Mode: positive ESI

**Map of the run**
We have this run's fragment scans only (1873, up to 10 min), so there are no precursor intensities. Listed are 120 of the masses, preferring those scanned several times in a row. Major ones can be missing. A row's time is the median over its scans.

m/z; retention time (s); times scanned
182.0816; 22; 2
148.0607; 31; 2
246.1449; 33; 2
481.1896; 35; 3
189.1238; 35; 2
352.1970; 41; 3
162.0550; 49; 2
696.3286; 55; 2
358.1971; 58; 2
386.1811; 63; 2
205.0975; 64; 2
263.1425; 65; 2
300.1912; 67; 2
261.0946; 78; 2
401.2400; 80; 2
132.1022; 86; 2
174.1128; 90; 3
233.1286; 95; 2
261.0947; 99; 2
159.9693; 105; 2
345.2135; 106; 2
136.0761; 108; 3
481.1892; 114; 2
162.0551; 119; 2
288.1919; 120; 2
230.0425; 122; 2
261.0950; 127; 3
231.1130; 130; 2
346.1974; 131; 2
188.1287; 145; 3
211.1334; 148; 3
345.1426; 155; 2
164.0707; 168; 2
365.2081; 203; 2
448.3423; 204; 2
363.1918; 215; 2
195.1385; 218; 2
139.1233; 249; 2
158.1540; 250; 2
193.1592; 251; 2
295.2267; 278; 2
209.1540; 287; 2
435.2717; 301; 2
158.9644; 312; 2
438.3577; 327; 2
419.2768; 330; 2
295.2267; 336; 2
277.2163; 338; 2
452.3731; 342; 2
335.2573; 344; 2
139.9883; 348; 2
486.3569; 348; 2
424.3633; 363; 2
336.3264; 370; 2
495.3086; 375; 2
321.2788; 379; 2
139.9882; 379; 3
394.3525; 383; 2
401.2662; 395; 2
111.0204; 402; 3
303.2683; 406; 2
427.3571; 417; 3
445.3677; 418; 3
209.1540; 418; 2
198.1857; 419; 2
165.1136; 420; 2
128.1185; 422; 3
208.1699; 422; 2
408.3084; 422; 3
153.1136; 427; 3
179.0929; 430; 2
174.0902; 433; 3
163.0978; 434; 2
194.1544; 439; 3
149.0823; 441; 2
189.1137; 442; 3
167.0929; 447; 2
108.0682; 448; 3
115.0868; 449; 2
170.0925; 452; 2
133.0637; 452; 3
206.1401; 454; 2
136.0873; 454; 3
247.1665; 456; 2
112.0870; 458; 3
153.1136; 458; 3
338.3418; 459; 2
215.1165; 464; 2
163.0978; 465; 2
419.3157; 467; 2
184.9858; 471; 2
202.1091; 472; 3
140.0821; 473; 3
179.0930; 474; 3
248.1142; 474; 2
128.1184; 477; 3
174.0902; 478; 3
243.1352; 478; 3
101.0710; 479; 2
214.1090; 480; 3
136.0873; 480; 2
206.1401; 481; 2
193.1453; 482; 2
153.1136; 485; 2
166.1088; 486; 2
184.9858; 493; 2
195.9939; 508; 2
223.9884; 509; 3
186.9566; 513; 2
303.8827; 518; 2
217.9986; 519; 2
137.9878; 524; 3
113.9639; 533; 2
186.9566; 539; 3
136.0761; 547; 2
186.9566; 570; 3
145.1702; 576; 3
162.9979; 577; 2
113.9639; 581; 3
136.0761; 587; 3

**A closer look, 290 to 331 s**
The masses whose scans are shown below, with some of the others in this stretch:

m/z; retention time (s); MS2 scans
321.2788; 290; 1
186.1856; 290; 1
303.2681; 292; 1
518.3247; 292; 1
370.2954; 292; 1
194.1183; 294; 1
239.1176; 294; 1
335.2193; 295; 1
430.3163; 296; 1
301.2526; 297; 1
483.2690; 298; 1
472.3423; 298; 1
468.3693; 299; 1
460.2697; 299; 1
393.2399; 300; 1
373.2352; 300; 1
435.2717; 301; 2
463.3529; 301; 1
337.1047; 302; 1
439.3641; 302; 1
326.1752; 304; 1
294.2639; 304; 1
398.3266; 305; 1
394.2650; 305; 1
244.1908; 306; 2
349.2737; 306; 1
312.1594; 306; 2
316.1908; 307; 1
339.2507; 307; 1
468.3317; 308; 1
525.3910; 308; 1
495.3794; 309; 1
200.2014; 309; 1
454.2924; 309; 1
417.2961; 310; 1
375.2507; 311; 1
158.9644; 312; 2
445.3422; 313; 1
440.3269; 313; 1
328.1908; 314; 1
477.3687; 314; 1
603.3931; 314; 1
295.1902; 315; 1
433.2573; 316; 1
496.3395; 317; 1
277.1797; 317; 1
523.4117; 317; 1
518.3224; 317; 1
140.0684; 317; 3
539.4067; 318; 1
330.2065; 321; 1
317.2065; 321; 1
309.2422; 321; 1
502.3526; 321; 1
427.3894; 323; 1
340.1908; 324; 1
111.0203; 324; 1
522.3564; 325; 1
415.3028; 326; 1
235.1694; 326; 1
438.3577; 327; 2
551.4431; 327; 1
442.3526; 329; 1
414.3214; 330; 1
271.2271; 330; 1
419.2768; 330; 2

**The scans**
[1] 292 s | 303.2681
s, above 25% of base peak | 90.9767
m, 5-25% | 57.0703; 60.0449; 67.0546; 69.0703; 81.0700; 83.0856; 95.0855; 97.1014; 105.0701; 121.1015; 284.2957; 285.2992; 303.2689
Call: The ion is C21H35O+. A better scan would help confirm this. Some main peaks are unassigned, so the spectrum may be mixed.

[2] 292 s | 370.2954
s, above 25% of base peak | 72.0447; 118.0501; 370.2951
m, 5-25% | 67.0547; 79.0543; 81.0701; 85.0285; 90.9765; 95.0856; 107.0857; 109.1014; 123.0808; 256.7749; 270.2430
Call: Fragments: 270.2430 C16H32NO2+, 118.0501 C4H8NO3+, 95.0856 C7H11+, 85.0285 C4H5O2+, 81.0701 C6H9+, 72.0447 C3H6NO+. Tentative composition C21H40NO4+. Confidence 0.73.

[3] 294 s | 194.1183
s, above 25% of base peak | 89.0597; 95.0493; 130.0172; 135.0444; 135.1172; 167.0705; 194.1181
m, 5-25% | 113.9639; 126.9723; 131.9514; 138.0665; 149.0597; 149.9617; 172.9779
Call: Precursor loses C2H7N to 149.0597, C3H9N to 135.0444. Tentative composition C11H16NO2+. This spectrum alone may not be enough to confirm it. Confidence 0.56.
Possible structures (probability):
(3-carboxyphenyl)methyl-trimethylazanium, C[N+](C)(C)Cc1cccc(C(=O)O)c1 as [M]+ (0.18)
(4-carboxyphenyl)methyl-trimethylazanium, C[N+](C)(C)Cc1ccc(C(=O)O)cc1 as [M]+ (0.09)
1,3-Benzodioxolylbutanamine, CCC(N)Cc1ccc2c(c1)OCO2 as [M+H]+ (0.04)
not listed (0.69)

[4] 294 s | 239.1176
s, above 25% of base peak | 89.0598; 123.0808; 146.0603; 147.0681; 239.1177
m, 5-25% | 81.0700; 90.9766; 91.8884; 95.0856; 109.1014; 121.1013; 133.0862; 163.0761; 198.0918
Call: Tentative composition C15H15N2O+. A better scan would help confirm this.

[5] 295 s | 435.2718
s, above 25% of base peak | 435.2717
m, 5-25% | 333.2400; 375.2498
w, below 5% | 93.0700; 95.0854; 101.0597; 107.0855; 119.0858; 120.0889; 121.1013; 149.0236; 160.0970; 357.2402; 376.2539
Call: By mass alone: 160.0970 C7H14NO3+, 119.0858 C9H11+, 107.0855 C8H11+, 95.0854 C7H11+, 93.0700 C7H9+. No formula scored well. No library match.

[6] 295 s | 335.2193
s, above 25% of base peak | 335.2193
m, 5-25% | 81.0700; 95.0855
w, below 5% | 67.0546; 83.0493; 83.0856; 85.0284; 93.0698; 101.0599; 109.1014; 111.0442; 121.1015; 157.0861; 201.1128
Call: Ion C18H32NaO4+, likely [M+Na]+ of C18H32O4; structure open. A better scan would help confirm this. Confidence 0.78.

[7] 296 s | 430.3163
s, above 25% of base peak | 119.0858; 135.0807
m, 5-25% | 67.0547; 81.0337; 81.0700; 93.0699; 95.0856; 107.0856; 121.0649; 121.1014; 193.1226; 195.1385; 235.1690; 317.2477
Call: Tentative composition C23H44NO6+. Confidence 0.63.

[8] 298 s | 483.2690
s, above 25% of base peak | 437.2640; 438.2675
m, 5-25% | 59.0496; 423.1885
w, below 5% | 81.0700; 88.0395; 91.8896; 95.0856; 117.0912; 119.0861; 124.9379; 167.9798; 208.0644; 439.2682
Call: Precursor loses CH2O2 to 437.2640. By mass alone: 59.0496 C3H7O+. No formula scored well. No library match.

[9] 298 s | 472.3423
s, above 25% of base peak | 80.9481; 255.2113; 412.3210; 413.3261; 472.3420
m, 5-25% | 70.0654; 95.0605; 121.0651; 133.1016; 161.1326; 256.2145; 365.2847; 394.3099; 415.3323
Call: Precursor loses C2H4O2 to 412.3210. Fragment formulas: 412.3210 C27H42NO2+, 255.2113 C19H27+. The ion is C29H46NO4+. Confidence 0.91.

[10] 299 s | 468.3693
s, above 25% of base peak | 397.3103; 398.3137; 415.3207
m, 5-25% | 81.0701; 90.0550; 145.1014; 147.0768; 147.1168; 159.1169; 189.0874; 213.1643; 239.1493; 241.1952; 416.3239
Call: Assigned ions: 415.3207 C27H43O3+, 397.3103 C27H41O2+, 241.1952 C18H25+, 159.1169 C12H15+. [M+NH4]+ of C27H46O5, probably trihydroxycholestanoic acid, CC(CCCC(C)C1CCC2C3C(O)CC4CC(O)CCC4(C)C3CC(O)C12C)C(=O)O. Confidence 0.74. Likely class: Steroids and steroid derivatives.
Possible structures for C27H46O5 [M+NH4]+ (probability):
trihydroxycholestanoic acid, CC(CCCC(C)C1CCC2C3C(O)CC4CC(O)CCC4(C)C3CC(O)C12C)C(=O)O (0.74)
CC(CCCC(C)C1CC(O)C2C3C(O)CC4CC(O)CCC4(C)C3CCC12C)C(=O)O (0.03)
not listed (0.23)

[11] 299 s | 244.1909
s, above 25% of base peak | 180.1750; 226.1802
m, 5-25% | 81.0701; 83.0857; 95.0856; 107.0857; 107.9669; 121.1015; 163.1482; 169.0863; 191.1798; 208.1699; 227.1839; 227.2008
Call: Precursor loses H2O to 226.1802, CH2O2 + H2O to 180.1750. Fragment formulas: 226.1802 C13H24NO2+, 180.1750 C12H22N+. [M+H]+ of C13H25NO3; a weak lead is N-Undecanoylglycine, CCCCCCCCCCC(=O)NCC(=O)O or something close to it. Confidence 0.58.
Possible structures for C13H25NO3 [M+H]+ (probability):
N-Undecanoylglycine, CCCCCCCCCCC(=O)NCC(=O)O (0.45)
not listed (0.55)

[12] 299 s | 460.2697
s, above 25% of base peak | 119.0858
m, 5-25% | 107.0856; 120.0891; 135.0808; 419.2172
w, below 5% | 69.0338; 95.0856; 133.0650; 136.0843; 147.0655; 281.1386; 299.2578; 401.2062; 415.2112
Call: Tentative composition C26H38NO6+. A better scan would help confirm this. Confidence 0.85.

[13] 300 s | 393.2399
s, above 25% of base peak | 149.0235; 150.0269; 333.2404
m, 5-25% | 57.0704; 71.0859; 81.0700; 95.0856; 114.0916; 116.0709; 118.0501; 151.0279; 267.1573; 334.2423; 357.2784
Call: By mass alone: 118.0501 C4H8NO3+, 116.0709 C5H10NO2+, 81.0700 C6H9+, 71.0859 C5H11+, 57.0704 C4H9+. No formula scored well. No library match.

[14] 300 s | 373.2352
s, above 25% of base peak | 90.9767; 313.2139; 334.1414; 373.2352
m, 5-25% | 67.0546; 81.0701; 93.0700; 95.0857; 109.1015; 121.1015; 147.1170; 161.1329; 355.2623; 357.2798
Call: Precursor loses C2H4O2 to 313.2139. The ion is C21H34NaO4+. A better scan would help confirm this.

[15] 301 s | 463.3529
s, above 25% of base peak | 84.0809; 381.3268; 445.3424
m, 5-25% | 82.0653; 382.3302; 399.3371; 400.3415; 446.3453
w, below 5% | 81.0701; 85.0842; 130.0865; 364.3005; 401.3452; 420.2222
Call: Assigned product ions: 445.3424 C27H45N2O3+, 381.3268 C26H41N2+, 84.0809 C5H10N+. Tentative composition C27H47N2O4+. Confidence 0.77.

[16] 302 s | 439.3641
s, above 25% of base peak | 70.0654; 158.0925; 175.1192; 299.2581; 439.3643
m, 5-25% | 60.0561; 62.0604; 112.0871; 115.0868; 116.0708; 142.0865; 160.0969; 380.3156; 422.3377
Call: Precursor loses NH3 to 422.3377. Fragments: 299.2581 C18H35O3+, 175.1192 C6H15N4O2+, 158.0925 C6H12N3O2+, 70.0654 C4H8N+. A weak lead: FA 18:1 amide of arginine, C24H46N4O3, [M+H]+. Confidence 0.51.

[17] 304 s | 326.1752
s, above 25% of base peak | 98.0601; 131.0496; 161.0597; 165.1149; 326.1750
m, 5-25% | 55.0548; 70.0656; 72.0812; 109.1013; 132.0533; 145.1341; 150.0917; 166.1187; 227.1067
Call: Fragment formulas: 161.0597 C10H9O2+, 131.0496 C9H7O+, 98.0601 C5H8NO+, 72.0812 C4H10N+, 70.0656 C4H8N+, 55.0548 C4H7+. The ion is C20H24NO3+. Confidence 1.00.

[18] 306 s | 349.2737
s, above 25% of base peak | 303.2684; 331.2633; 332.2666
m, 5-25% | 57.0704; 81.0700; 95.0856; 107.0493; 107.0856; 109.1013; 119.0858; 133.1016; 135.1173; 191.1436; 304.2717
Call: Fragments: 331.2633 C22H35O2+, 303.2684 C21H35O+, 107.0493 C7H7O+. The ion is C22H37O3+. Confidence 1.00.

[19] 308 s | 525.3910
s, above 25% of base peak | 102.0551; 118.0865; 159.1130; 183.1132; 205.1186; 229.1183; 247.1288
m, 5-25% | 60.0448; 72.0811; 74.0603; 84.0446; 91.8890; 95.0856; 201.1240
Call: Assigned ions: 247.1288 C10H19N2O5+, 229.1183 C10H17N2O4+, 205.1186 C8H17N2O4+, 183.1132 C9H15N2O2+, 118.0865 C5H12NO2+, 102.0551 C4H8NO2+. Tentative composition C29H53N2O6+. Confidence 0.80.

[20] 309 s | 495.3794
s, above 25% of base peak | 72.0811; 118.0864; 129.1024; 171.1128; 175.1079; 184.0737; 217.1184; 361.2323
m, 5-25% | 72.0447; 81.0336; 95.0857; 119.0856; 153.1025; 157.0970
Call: Formula candidates: C28H51N2O5+ 0.77. If C28H51N2O5+: fragment formulas: 217.1184 C9H17N2O4+, 175.1079 C7H15N2O3+, 129.1024 C6H13N2O+, 118.0864 C5H12NO2+. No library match.

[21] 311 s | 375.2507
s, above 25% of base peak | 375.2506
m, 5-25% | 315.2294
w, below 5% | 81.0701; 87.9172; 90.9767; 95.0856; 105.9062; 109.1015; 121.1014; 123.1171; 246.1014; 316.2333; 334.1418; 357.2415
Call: Assigned product ions: 315.2294 C19H32NaO2+, 109.1015 C8H13+, 95.0856 C7H11+, 81.0701 C6H9+. Ion C21H36NaO4+, likely [M+Na]+ of C21H36O4; structure open. Confidence 0.94.

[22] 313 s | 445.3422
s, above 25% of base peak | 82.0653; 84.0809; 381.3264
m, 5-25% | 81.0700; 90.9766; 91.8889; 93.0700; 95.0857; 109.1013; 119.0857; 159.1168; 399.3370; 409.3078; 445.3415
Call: Precursor loses CH2O2 to 399.3370, CH2O2 + H2O to 381.3264. Tentative composition C25H46N2NaO3+. This ion alone may not settle the call. Confidence 0.52.

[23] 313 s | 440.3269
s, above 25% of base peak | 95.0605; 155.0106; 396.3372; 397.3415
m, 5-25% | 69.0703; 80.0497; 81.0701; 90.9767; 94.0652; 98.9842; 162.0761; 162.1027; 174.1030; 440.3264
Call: Precursor loses CO2 to 396.3372. By mass alone: 174.1030 C10H12N3+, 162.1027 C9H12N3+, 162.0761 C6H12NO4+, 95.0605 C5H7N2+, 94.0652 C6H8N+. No formula scored well. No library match.

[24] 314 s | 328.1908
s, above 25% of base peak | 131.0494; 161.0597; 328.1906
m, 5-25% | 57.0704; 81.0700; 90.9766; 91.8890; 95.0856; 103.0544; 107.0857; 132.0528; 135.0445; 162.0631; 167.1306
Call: Fragments: 161.0597 C10H9O2+, 131.0494 C9H7O+. The ion is C20H26NO3+. Confidence 1.00. Likely class: Benzodioxoles.

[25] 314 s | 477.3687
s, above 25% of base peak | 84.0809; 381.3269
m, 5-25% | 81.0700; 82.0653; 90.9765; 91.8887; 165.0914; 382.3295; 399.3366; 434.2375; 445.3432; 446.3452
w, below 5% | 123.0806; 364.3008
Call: Fragments: 445.3432 C27H45N2O3+, 381.3269 C26H41N2+, 84.0809 C5H10N+. The ion is C28H49N2O4+. Confidence 0.93.

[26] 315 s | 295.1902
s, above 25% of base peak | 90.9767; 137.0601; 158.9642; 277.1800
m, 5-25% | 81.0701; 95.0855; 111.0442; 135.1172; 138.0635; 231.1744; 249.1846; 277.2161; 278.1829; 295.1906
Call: Precursor loses H2O to 277.1800, CH2O2 to 249.1846. Assigned product ions: 277.1800 C17H25O3+, 249.1846 C16H25O2+, 137.0601 C8H9O2+, 81.0701 C6H9+. [M+H]+ of C17H26O4; a weak lead is 6-Gingerol, CCCCCC(O)CC(=O)CCc1ccc(O)c(OC)c1 or something close to it. Confidence 0.64.
Possible structures for C17H26O4 [M+H]+ (probability):
6-Gingerol, CCCCCC(O)CC(=O)CCc1ccc(O)c(OC)c1 (0.28)
Nordihydrocapsiate, COc1cc(COC(=O)CCCCCC(C)C)ccc1O (0.04)
not listed (0.68)

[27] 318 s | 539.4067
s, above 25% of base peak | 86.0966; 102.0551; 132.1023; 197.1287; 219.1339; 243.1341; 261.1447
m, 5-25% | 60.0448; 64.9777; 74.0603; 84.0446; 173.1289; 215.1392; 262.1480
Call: Assigned product ions: 261.1447 C11H21N2O5+, 132.1023 C6H14NO2+, 102.0551 C4H8NO2+. Tentative composition C30H55N2O6+. Confidence 0.80. Likely class: Carboxylic acids and derivatives.

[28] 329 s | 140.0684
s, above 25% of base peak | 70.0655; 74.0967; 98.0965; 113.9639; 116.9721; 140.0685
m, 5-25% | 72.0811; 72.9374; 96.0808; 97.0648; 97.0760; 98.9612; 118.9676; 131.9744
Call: By mass alone: 72.0811 C4H10N+, 70.0655 C4H8N+. Often a marker: 70.0655 (proline immonium); isomers are possible. No formula scored well. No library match.

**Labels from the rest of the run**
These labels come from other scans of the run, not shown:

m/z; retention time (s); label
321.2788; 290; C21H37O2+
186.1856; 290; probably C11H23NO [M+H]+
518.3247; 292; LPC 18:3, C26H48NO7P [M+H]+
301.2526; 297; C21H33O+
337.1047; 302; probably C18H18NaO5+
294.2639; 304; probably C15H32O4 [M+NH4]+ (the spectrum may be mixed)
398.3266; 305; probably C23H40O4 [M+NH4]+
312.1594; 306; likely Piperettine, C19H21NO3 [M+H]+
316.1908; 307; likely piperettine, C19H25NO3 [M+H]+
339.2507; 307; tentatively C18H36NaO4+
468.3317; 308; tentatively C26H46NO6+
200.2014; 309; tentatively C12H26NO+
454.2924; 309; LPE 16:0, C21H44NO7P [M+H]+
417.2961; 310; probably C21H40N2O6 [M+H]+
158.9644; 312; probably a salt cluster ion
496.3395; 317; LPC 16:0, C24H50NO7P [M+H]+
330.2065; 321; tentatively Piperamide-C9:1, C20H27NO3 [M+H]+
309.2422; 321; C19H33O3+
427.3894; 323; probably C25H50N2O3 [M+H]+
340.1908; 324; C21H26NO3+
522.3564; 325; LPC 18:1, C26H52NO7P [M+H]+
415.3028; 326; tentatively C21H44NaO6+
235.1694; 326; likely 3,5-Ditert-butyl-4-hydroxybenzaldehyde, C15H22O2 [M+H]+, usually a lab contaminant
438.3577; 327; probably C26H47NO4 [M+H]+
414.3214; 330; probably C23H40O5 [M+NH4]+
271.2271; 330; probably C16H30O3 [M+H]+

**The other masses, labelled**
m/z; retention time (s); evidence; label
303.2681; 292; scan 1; probably C21H35O+ (the spectrum may be mixed)
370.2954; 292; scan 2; tentatively C21H40NO4+
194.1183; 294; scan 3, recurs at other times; tentatively C11H16NO2+ (perhaps background, or a peak's tail)
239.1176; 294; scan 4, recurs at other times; tentatively C15H15N2O+ (perhaps background, or a peak's tail)
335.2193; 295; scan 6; probably C18H32O4 [M+Na]+
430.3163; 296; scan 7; tentatively C23H44NO6+
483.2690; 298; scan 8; not assigned
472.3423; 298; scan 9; C29H46NO4+
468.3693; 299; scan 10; likely trihydroxycholestanoic acid, C27H46O5 [M+NH4]+
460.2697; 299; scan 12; tentatively C26H38NO6+
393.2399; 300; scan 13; not assigned
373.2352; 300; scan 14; probably C21H34NaO4+
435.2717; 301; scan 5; not assigned
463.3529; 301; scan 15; tentatively C27H47N2O4+
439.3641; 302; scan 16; tentatively FA 18:1 amide of arginine, C24H46N4O3 [M+H]+
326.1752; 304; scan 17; C20H24NO3+
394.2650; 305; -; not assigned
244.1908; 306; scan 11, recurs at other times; tentatively N-Undecanoylglycine or an isomer, C13H25NO3 [M+H]+ (perhaps background, or a peak's tail)
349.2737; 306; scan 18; C22H37O3+
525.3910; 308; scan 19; tentatively C29H53N2O6+
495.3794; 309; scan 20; not assigned
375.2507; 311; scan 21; probably C21H36O4 [M+Na]+
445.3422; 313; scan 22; tentatively C25H46N2NaO3+
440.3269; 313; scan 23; not assigned
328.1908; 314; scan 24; C20H26NO3+
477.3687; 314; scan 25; C28H49N2O4+
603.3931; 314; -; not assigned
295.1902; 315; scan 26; tentatively 6-Gingerol or an isomer, C17H26O4 [M+H]+
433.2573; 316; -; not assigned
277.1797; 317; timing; probably [M+H-H2O]+ of the molecule that gives 295.1902 (tentatively 6-Gingerol or an isomer)
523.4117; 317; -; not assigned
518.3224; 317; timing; probably [M+Na]+ of the molecule that gives 496.3395 (LPC 16:0)
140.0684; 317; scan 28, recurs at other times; not assigned (perhaps background, or a peak's tail)
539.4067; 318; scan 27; tentatively C30H55N2O6+
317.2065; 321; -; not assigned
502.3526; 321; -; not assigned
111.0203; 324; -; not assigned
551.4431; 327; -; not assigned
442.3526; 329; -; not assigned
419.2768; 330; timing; probably [M+Na]+ of the molecule that gives 414.3214 (C23H40O5)

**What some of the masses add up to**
- At 315 s, 2 masses probably come from one molecule, tentatively 6-Gingerol or an isomer (C17H26O4): 295.1902 [M+H]+ and 277.1797 [M+H-H2O]+.
- At 317 s, 2 masses probably come from one molecule, LPC 16:0 (C24H50NO7P): 496.3395 [M+H]+ and 518.3224 [M+Na]+.
- At 330 s, 2 masses probably come from one molecule, C23H40O5: 414.3214 [M+NH4]+ and 419.2768 [M+Na]+.